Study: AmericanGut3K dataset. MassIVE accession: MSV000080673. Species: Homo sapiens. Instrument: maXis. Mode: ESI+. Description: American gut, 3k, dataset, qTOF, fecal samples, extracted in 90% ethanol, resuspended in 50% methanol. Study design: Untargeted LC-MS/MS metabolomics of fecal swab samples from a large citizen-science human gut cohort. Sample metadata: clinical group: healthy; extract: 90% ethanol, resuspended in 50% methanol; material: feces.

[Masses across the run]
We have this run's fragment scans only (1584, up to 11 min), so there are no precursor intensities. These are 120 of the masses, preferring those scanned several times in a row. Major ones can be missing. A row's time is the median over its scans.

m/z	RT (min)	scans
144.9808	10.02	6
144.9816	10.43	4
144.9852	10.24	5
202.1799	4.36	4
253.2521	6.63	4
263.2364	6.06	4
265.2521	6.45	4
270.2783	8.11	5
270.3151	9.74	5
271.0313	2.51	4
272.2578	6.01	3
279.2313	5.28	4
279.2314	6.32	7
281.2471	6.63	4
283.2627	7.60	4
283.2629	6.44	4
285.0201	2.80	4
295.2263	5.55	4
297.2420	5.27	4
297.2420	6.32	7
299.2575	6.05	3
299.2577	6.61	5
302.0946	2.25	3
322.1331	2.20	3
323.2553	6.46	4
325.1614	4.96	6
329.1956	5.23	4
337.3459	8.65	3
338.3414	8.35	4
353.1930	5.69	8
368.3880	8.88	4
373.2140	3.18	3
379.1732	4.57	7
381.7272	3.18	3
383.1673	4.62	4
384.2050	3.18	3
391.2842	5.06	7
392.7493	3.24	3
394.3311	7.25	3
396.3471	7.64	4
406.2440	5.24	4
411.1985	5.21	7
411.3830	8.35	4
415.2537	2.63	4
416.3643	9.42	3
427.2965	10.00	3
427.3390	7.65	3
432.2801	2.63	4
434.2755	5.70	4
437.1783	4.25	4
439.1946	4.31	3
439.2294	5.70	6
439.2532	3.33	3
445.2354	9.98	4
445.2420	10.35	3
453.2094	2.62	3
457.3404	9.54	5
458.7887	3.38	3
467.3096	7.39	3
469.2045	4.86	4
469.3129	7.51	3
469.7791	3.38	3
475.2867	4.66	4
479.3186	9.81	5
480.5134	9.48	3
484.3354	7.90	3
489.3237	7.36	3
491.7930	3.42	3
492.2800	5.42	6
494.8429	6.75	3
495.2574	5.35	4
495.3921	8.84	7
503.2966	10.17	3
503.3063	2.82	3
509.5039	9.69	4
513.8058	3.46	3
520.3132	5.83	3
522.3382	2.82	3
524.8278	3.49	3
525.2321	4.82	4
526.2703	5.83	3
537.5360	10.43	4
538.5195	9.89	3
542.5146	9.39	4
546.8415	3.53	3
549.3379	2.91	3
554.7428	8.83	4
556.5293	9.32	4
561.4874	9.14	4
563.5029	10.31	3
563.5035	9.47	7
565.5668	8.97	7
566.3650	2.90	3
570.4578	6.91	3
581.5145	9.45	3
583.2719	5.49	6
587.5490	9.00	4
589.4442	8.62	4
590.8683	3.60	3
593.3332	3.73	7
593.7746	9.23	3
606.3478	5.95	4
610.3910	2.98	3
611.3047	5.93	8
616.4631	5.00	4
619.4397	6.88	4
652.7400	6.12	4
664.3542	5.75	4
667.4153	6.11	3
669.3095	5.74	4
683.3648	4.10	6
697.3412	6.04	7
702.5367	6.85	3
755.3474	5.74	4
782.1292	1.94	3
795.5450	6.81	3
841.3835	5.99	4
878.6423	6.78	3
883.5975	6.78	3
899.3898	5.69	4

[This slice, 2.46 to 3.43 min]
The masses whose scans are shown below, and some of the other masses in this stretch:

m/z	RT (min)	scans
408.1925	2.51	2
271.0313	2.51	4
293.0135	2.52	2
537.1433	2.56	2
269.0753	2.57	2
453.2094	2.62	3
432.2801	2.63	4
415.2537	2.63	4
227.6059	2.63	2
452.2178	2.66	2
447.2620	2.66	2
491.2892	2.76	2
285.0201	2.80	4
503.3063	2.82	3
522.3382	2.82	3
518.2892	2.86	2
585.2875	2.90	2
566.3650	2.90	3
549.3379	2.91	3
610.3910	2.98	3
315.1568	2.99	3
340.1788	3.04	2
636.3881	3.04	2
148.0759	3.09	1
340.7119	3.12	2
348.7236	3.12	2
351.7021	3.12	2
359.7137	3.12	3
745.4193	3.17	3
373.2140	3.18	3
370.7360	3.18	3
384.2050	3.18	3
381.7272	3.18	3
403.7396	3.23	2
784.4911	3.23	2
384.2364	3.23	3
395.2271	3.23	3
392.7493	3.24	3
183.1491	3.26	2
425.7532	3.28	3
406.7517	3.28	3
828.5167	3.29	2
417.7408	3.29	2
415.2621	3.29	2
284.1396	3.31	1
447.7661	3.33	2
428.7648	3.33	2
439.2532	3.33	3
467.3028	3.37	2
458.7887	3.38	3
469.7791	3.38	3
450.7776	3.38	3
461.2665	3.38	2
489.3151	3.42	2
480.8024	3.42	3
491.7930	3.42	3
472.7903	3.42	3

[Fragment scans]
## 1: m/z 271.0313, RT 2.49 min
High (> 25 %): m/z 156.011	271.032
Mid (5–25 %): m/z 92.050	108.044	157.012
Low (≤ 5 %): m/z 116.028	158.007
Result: sulfamethizole, C9H10N4O2S2, [M+H]+, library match (level 2). SMILES Cc1nnc(NS(=O)(=O)c2ccc(N)cc2)s1.
Peak formulas, by exact mass:
  m/z 92.050 C6H6N+
  m/z 108.044 C6H6NO+
  m/z 116.028 C3H6N3S+
  m/z 156.011 C6H6NO2S+
  m/z 271.032 precursor

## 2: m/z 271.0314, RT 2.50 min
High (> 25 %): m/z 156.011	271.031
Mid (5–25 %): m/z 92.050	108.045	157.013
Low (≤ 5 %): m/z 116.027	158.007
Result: [M+H]+, C9H10N4O2S2, N(c1nnc(C)s1)S(=O)(=O)c1ccc(N)cc1, sulfamethizole [level 2].
Peak formulas, by exact mass:
  m/z 92.050 C6H6N+
  m/z 108.045 C6H6NO+
  m/z 116.027 C3H6N3S+
  m/z 156.011 C6H6NO2S+
  m/z 271.031 precursor

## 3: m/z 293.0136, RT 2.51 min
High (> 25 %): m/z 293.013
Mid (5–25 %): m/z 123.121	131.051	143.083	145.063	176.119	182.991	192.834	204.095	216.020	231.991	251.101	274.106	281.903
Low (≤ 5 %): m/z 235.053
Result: Elutes with scan 1, and the two masses fit one molecule, C9H10N4O2S2, as [M+H]+ there and [M+Na]+ here. The ion is then C9H10N4NaO2S2+.

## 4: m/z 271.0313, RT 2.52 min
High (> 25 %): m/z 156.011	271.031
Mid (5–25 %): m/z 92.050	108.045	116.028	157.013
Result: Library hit: sulfamethizole; C9H10N4O2S2; [M+H]+; Cc1nnc(NS(=O)(=O)c2ccc(N)cc2)s1.
Peak formulas, by exact mass:
  m/z 92.050 C6H6N+
  m/z 108.045 C6H6NO+
  m/z 116.028 C3H6N3S+
  m/z 156.011 C6H6NO2S+
  m/z 271.031 precursor

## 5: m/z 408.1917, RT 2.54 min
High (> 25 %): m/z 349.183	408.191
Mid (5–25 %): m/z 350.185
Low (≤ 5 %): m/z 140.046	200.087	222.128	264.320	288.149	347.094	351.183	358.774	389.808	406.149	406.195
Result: Formula only (level 4): C20H26FN3O5, [M+H]+.

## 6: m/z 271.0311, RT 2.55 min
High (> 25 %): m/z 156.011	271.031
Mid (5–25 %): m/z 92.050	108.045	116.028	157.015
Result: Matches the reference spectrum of sulfamethizole. Formula C9H10N4O2S2, ion [M+H]+, structure Cc1nnc(NS(=O)(=O)c2ccc(N)cc2)s1. (Benzene and substituted derivatives).
Peak formulas, by exact mass:
  m/z 92.050 C6H6N+
  m/z 108.045 C6H6NO+
  m/z 116.028 C3H6N3S+
  m/z 156.011 C6H6NO2S+
  m/z 271.031 precursor

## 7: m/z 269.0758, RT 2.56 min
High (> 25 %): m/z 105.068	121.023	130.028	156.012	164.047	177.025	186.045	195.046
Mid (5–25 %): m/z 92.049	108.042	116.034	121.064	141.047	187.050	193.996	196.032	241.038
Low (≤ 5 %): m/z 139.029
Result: Low-mass fragments fit 116.034 C4H6NO3+, 92.049 C6H6N+.

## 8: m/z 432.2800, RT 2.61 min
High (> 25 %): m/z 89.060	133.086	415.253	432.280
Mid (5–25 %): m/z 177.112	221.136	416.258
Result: [M+NH4]+ of C18H38O10, probably Nonaethylene glycol, OCCOCCOCCOCCOCCOCCOCCOCCOCCO. (p = 0.87). Likely class: Organooxygen compounds.
Ranked candidates for C18H38O10 [M+NH4]+:
  Nonaethylene glycol, OCCOCCOCCOCCOCCOCCOCCOCCOCCO 87%
  other 13%
Peak formulas, by exact mass:
  m/z 89.060 C4H9O2+
  m/z 133.086 C6H13O3+
  m/z 177.112 C8H17O4+
  m/z 415.253 C18H39O10+
  m/z 432.280 precursor

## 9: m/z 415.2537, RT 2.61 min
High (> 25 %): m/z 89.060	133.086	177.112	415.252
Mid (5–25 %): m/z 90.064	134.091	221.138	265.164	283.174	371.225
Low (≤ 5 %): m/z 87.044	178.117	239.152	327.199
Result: Elutes with scan 8, and the two masses fit one molecule, C18H38O10, as [M+NH4]+ there and [M+H]+ here. Neutral formula C18H38O10 ([M+H]+); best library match Nonaethylene glycol, SMILES OCCOCCOCCOCCOCCOCCOCCOCCOCCO.
Peak formulas, by exact mass:
  m/z 87.044 C4H7O2+
  m/z 89.060 C4H9O2+
  m/z 133.086 C6H13O3+
  m/z 177.112 C8H17O4+
  m/z 221.138 C10H21O5+
  m/z 265.164 C12H25O6+
  m/z 283.174 C12H27O7+
  m/z 371.225 C16H35O9+
  m/z 415.252 precursor

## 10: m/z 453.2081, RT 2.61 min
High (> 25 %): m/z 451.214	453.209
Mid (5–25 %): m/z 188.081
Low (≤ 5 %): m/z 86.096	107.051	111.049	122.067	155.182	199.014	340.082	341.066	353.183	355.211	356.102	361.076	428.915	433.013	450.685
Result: Elutes with scan 8, and together they fit one molecule, C18H38O10, as [M+NH4]+ there and [M+K]+ here. That would make the ion C18H38KO10+.

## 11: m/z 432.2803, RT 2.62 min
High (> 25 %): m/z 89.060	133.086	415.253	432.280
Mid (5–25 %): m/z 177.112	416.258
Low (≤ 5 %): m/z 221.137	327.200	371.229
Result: [M+NH4]+ of C18H38O10, probably Nonaethylene glycol, OCCOCCOCCOCCOCCOCCOCCOCCOCCO. (p = 0.87). Likely class: Organooxygen compounds.
Ranked candidates for C18H38O10 [M+NH4]+:
  Nonaethylene glycol, OCCOCCOCCOCCOCCOCCOCCOCCOCCO 87%
  other 13%
Peak formulas, by exact mass:
  m/z 89.060 C4H9O2+
  m/z 133.086 C6H13O3+
  m/z 177.112 C8H17O4+
  m/z 221.137 C10H21O5+
  m/z 371.229 C16H35O9+
  m/z 415.253 C18H39O10+
  m/z 432.280 precursor

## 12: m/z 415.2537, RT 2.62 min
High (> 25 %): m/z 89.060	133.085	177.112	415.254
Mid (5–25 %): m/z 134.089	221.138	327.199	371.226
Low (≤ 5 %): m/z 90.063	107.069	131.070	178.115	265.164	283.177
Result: Elutes with scan 8, and together they fit one molecule, C18H38O10, as [M+NH4]+ there and [M+H]+ here. Level 2: Nonaethylene glycol | C18H38O10 | [M+H]+ | C(COCCOCCOCCOCCO)OCCOCCOCCOCCO. Compound class: Organooxygen compounds.
Peak formulas, by exact mass:
  m/z 89.060 C4H9O2+
  m/z 131.070 C6H11O3+
  m/z 133.085 C6H13O3+
  m/z 177.112 C8H17O4+
  m/z 221.138 C10H21O5+
  m/z 265.164 C12H25O6+
  m/z 371.226 C16H35O9+
  m/z 415.254 precursor

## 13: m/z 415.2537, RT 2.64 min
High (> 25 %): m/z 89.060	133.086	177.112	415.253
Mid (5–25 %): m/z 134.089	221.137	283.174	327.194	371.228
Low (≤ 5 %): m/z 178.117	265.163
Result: Appears at about the same time as scan 8, and together they fit one molecule, C18H38O10, as [M+NH4]+ there and [M+H]+ here. C18H38O10, seen as [M+H]+. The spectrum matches Nonaethylene glycol, OCCOCCOCCOCCOCCOCCOCCOCCOCCO (MSI level 2).
Peak formulas, by exact mass:
  m/z 89.060 C4H9O2+
  m/z 133.086 C6H13O3+
  m/z 177.112 C8H17O4+
  m/z 221.137 C10H21O5+
  m/z 265.163 C12H25O6+
  m/z 283.174 C12H27O7+
  m/z 371.228 C16H35O9+
  m/z 415.253 precursor

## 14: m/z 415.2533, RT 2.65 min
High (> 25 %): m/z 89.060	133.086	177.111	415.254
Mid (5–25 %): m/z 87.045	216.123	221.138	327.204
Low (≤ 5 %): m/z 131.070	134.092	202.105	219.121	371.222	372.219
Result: Appears at about the same time as scan 8, and the two masses fit one molecule, C18H38O10, as [M+NH4]+ there and [M+H]+ here. [M+H]+, C18H38O10, OCCOCCOCCOCCOCCOCCOCCOCCOCCO, Nonaethylene glycol [level 2].
Peak formulas, by exact mass:
  m/z 87.045 C4H7O2+
  m/z 89.060 C4H9O2+
  m/z 131.070 C6H11O3+
  m/z 133.086 C6H13O3+
  m/z 177.111 C8H17O4+
  m/z 221.138 C10H21O5+
  m/z 415.254 precursor

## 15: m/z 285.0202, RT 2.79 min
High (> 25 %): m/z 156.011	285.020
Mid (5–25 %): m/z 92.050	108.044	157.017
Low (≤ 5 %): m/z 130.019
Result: C10H9ClN4O2S, seen as [M+H]+; assigned to Sulfachloropyridazine, Nc1ccc(S(=O)(=O)Nc2ccc(Cl)nn2)cc1. (p = 0.91). Likely class: Benzene and substituted derivatives.
Ranked candidates for C10H9ClN4O2S [M+H]+:
  Sulfachloropyridazine, Nc1ccc(S(=O)(=O)Nc2ccc(Cl)nn2)cc1 91%
  Sulfaclozine, Nc1ccc(S(=O)(=O)Nc2cncc(Cl)n2)cc1 4%
  other 5%
Peak formulas, by exact mass:
  m/z 92.050 C6H6N+
  m/z 108.044 C6H6NO+
  m/z 156.011 C6H6NO2S+
  m/z 285.020 precursor

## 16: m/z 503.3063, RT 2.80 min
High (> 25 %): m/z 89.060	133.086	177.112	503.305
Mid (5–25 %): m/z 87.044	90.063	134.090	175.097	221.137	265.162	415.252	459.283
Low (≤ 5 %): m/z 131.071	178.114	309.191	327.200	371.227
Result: Level 2: undecaethylene glycol | C22H46O12 | [M+H]+ | OCCOCCOCCOCCOCCOCCOCCOCCOCCOCCOCCO.
Peak formulas, by exact mass:
  m/z 87.044 C4H7O2+
  m/z 89.060 C4H9O2+
  m/z 131.071 C6H11O3+
  m/z 133.086 C6H13O3+
  m/z 175.097 C8H15O4+
  m/z 177.112 C8H17O4+
  m/z 221.137 C10H21O5+
  m/z 327.200 C14H31O8+
  m/z 503.305 precursor

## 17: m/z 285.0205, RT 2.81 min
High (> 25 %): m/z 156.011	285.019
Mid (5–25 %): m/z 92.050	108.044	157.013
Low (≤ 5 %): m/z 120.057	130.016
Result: C10H9ClN4O2S, seen as [M+H]+; assigned to Sulfachloropyridazine, Nc1ccc(S(=O)(=O)Nc2ccc(Cl)nn2)cc1. (p = 0.91). Likely class: Benzene and substituted derivatives.
Ranked candidates for C10H9ClN4O2S [M+H]+:
  Sulfachloropyridazine, Nc1ccc(S(=O)(=O)Nc2ccc(Cl)nn2)cc1 91%
  Sulfaclozine, Nc1ccc(S(=O)(=O)Nc2cncc(Cl)n2)cc1 4%
  other 5%
Peak formulas, by exact mass:
  m/z 92.050 C6H6N+
  m/z 108.044 C6H6NO+
  m/z 156.011 C6H6NO2S+
  m/z 285.019 precursor

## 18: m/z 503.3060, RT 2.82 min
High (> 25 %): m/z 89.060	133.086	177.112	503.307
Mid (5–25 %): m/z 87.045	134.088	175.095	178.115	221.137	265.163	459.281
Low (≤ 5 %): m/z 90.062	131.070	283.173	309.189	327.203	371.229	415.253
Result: [M+H]+ of undecaethylene glycol (C22H46O12); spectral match. OCCOCCOCCOCCOCCOCCOCCOCCOCCOCCOCCO.
Peak formulas, by exact mass:
  m/z 87.045 C4H7O2+
  m/z 89.060 C4H9O2+
  m/z 131.070 C6H11O3+
  m/z 133.086 C6H13O3+
  m/z 177.112 C8H17O4+
  m/z 221.137 C10H21O5+
  m/z 459.281 C20H43O11+
  m/z 503.307 precursor

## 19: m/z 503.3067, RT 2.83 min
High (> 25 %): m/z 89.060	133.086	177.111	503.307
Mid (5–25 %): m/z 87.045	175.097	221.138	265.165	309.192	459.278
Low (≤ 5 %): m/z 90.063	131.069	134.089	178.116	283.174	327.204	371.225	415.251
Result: [M+H]+ of undecaethylene glycol (C22H46O12); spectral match. OCCOCCOCCOCCOCCOCCOCCOCCOCCOCCOCCO.
Peak formulas, by exact mass:
  m/z 87.045 C4H7O2+
  m/z 89.060 C4H9O2+
  m/z 133.086 C6H13O3+
  m/z 175.097 C8H15O4+
  m/z 221.138 C10H21O5+
  m/z 265.165 C12H25O6+
  m/z 283.174 C12H27O7+
  m/z 503.307 precursor

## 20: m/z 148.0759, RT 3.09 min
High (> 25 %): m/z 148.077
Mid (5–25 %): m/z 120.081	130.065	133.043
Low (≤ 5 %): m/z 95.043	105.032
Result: Likely formula C9H9NO ([M+H]+, ion C9H10NO+). (p = 0.91).
Ranked candidates for C9H9NO [M+H]+:
  3-methyl-2-oxindole, CC1C(O)=Nc2ccccc21 34%
  other 66%
Peak formulas, by exact mass:
  m/z 120.081 C8H10N+
  m/z 130.065 C9H8N+
  m/z 148.077 precursor

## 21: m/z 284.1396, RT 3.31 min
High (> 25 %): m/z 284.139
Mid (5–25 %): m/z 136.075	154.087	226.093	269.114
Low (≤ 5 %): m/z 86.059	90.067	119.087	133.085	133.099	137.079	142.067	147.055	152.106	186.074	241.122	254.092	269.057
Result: Best ion formula, uncertain: C16H18N3O2+.

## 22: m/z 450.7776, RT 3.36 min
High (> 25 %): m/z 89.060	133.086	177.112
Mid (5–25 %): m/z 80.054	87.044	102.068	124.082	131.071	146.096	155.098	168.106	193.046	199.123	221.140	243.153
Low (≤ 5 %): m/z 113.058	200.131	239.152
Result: Low-mass fragments fit 146.096 C10H12N+, 131.071 C6H11O3+, 89.060 C4H9O2+, 87.044 C4H7O2+. Commonly read as 89.060 (polyethylene glycol unit), though other structures fit.

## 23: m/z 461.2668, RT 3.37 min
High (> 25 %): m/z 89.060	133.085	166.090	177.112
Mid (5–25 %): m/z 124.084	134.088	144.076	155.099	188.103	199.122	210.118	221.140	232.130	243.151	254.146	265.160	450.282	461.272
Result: Low-mass fragments fit 144.076 C5H10N3O2+, 89.060 C4H9O2+. Commonly read as 89.060 (polyethylene glycol unit), though other structures fit.

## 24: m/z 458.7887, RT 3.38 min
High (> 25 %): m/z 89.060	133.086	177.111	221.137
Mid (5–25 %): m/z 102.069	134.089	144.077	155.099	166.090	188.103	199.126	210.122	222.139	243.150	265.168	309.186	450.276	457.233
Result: Low-mass fragments fit 133.086 C6H13O3+, 89.060 C4H9O2+. Commonly read as 133.086 (polyethylene glycol unit), 89.060 (polyethylene glycol unit), though other structures fit.

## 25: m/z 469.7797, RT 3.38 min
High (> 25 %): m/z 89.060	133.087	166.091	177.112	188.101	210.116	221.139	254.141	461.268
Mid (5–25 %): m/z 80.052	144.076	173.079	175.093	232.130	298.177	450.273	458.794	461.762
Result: Low-mass fragments fit 144.076 C5H10N3O2+, 89.060 C4H9O2+. Commonly read as 89.060 (polyethylene glycol unit), though other structures fit.

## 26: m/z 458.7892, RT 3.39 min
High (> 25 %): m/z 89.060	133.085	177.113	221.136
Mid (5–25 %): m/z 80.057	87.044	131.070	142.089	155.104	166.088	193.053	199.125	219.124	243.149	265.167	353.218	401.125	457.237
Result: Low-mass fragments fit 131.070 C6H11O3+, 89.060 C4H9O2+, 87.044 C4H7O2+. Commonly read as 89.060 (polyethylene glycol unit), though other structures fit.

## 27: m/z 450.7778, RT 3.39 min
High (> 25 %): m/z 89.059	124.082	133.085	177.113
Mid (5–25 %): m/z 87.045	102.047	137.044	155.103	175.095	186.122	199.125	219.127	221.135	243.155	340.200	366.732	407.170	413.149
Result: Low-mass fragments fit 89.059 C4H9O2+. Commonly read as 89.059 (polyethylene glycol unit), though other structures fit.

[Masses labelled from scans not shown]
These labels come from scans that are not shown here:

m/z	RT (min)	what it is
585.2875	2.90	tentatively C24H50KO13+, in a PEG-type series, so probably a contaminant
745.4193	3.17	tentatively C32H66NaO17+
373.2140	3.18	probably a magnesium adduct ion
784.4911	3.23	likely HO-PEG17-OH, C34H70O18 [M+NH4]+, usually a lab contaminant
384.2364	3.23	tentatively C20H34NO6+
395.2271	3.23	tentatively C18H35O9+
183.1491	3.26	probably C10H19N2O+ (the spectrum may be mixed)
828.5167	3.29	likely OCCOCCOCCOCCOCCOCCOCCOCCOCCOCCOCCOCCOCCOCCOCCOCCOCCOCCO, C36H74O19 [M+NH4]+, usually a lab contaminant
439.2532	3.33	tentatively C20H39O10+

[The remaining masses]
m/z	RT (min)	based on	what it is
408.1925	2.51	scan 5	probably C20H26FN3O5 [M+H]+
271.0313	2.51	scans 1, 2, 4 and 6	putatively sulfamethizole, C9H10N4O2S2 [M+H]+, often an added standard
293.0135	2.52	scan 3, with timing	probably [M+Na]+ of the molecule that gives 271.0313 (putatively sulfamethizole), often an added standard
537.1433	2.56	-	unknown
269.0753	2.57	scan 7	unknown
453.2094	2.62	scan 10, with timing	probably [M+K]+ of the molecule that gives 415.2537 (putatively Nonaethylene glycol), usually a lab contaminant
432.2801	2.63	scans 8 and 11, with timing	probably [M+NH4]+ of the molecule that gives 415.2537 (putatively Nonaethylene glycol), usually a lab contaminant
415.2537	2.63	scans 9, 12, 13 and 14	putatively Nonaethylene glycol, C18H38O10 [M+H]+, usually a lab contaminant
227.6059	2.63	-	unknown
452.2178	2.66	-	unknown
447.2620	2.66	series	likely a PEG-type polymer or detergent, in a series 44.026 Da apart in neutral mass
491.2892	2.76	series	likely a PEG-type polymer or detergent, in a series 44.026 Da apart in neutral mass
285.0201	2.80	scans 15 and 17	Sulfachloropyridazine, C10H9ClN4O2S [M+H]+, often an added standard
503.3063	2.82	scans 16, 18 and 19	putatively undecaethylene glycol, C22H46O12 [M+H]+, usually a lab contaminant
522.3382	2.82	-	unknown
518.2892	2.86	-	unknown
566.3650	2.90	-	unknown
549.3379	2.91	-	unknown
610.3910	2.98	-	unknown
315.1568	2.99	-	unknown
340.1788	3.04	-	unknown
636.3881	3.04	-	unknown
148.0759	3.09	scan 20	probably C9H9NO [M+H]+
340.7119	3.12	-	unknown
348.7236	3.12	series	likely a PEG-type polymer or detergent, in a series 44.026 Da apart in neutral mass
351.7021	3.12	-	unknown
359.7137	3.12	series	likely a PEG-type polymer or detergent, in a series 44.026 Da apart in neutral mass
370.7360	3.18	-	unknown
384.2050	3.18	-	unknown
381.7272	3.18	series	likely a PEG-type polymer or detergent, in a series 44.026 Da apart in neutral mass
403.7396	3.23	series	likely a PEG-type polymer or detergent, in a series 44.026 Da apart in neutral mass
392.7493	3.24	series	likely a PEG-type polymer or detergent, in a series 44.026 Da apart in neutral mass
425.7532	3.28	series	likely a PEG-type polymer or detergent, in a series 44.026 Da apart in neutral mass
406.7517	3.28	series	likely a PEG-type polymer or detergent, in a series 44.026 Da apart in neutral mass
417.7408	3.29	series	likely a PEG-type polymer or detergent, in a series 44.026 Da apart in neutral mass
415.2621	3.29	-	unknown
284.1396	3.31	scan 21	tentatively C16H18N3O2+
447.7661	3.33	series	likely a PEG-type polymer or detergent, in a series 44.026 Da apart in neutral mass
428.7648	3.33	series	likely a PEG-type polymer or detergent, in a series 44.026 Da apart in neutral mass
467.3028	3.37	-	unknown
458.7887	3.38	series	likely a PEG-type polymer or detergent, in a series 44.026 Da apart in neutral mass
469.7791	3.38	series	likely a PEG-type polymer or detergent, in a series 44.026 Da apart in neutral mass
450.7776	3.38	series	likely a PEG-type polymer or detergent, in a series 44.026 Da apart in neutral mass
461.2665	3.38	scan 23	unknown
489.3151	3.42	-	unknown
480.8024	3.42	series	likely a PEG-type polymer or detergent, in a series 44.026 Da apart in neutral mass
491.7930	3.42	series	likely a PEG-type polymer or detergent, in a series 44.026 Da apart in neutral mass
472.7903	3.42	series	likely a PEG-type polymer or detergent, in a series 44.026 Da apart in neutral mass

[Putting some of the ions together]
- At 2.51 min, 2 masses probably come from one molecule, putatively sulfamethizole (C9H10N4O2S2), often an added standard: 271.0313 [M+H]+ and 293.0135 [M+Na]+.
- At 2.63 min, 3 masses probably come from one molecule, putatively Nonaethylene glycol (C18H38O10), usually a lab contaminant: 415.2537 [M+H]+, 432.2801 [M+NH4]+ and 453.2094 [M+K]+.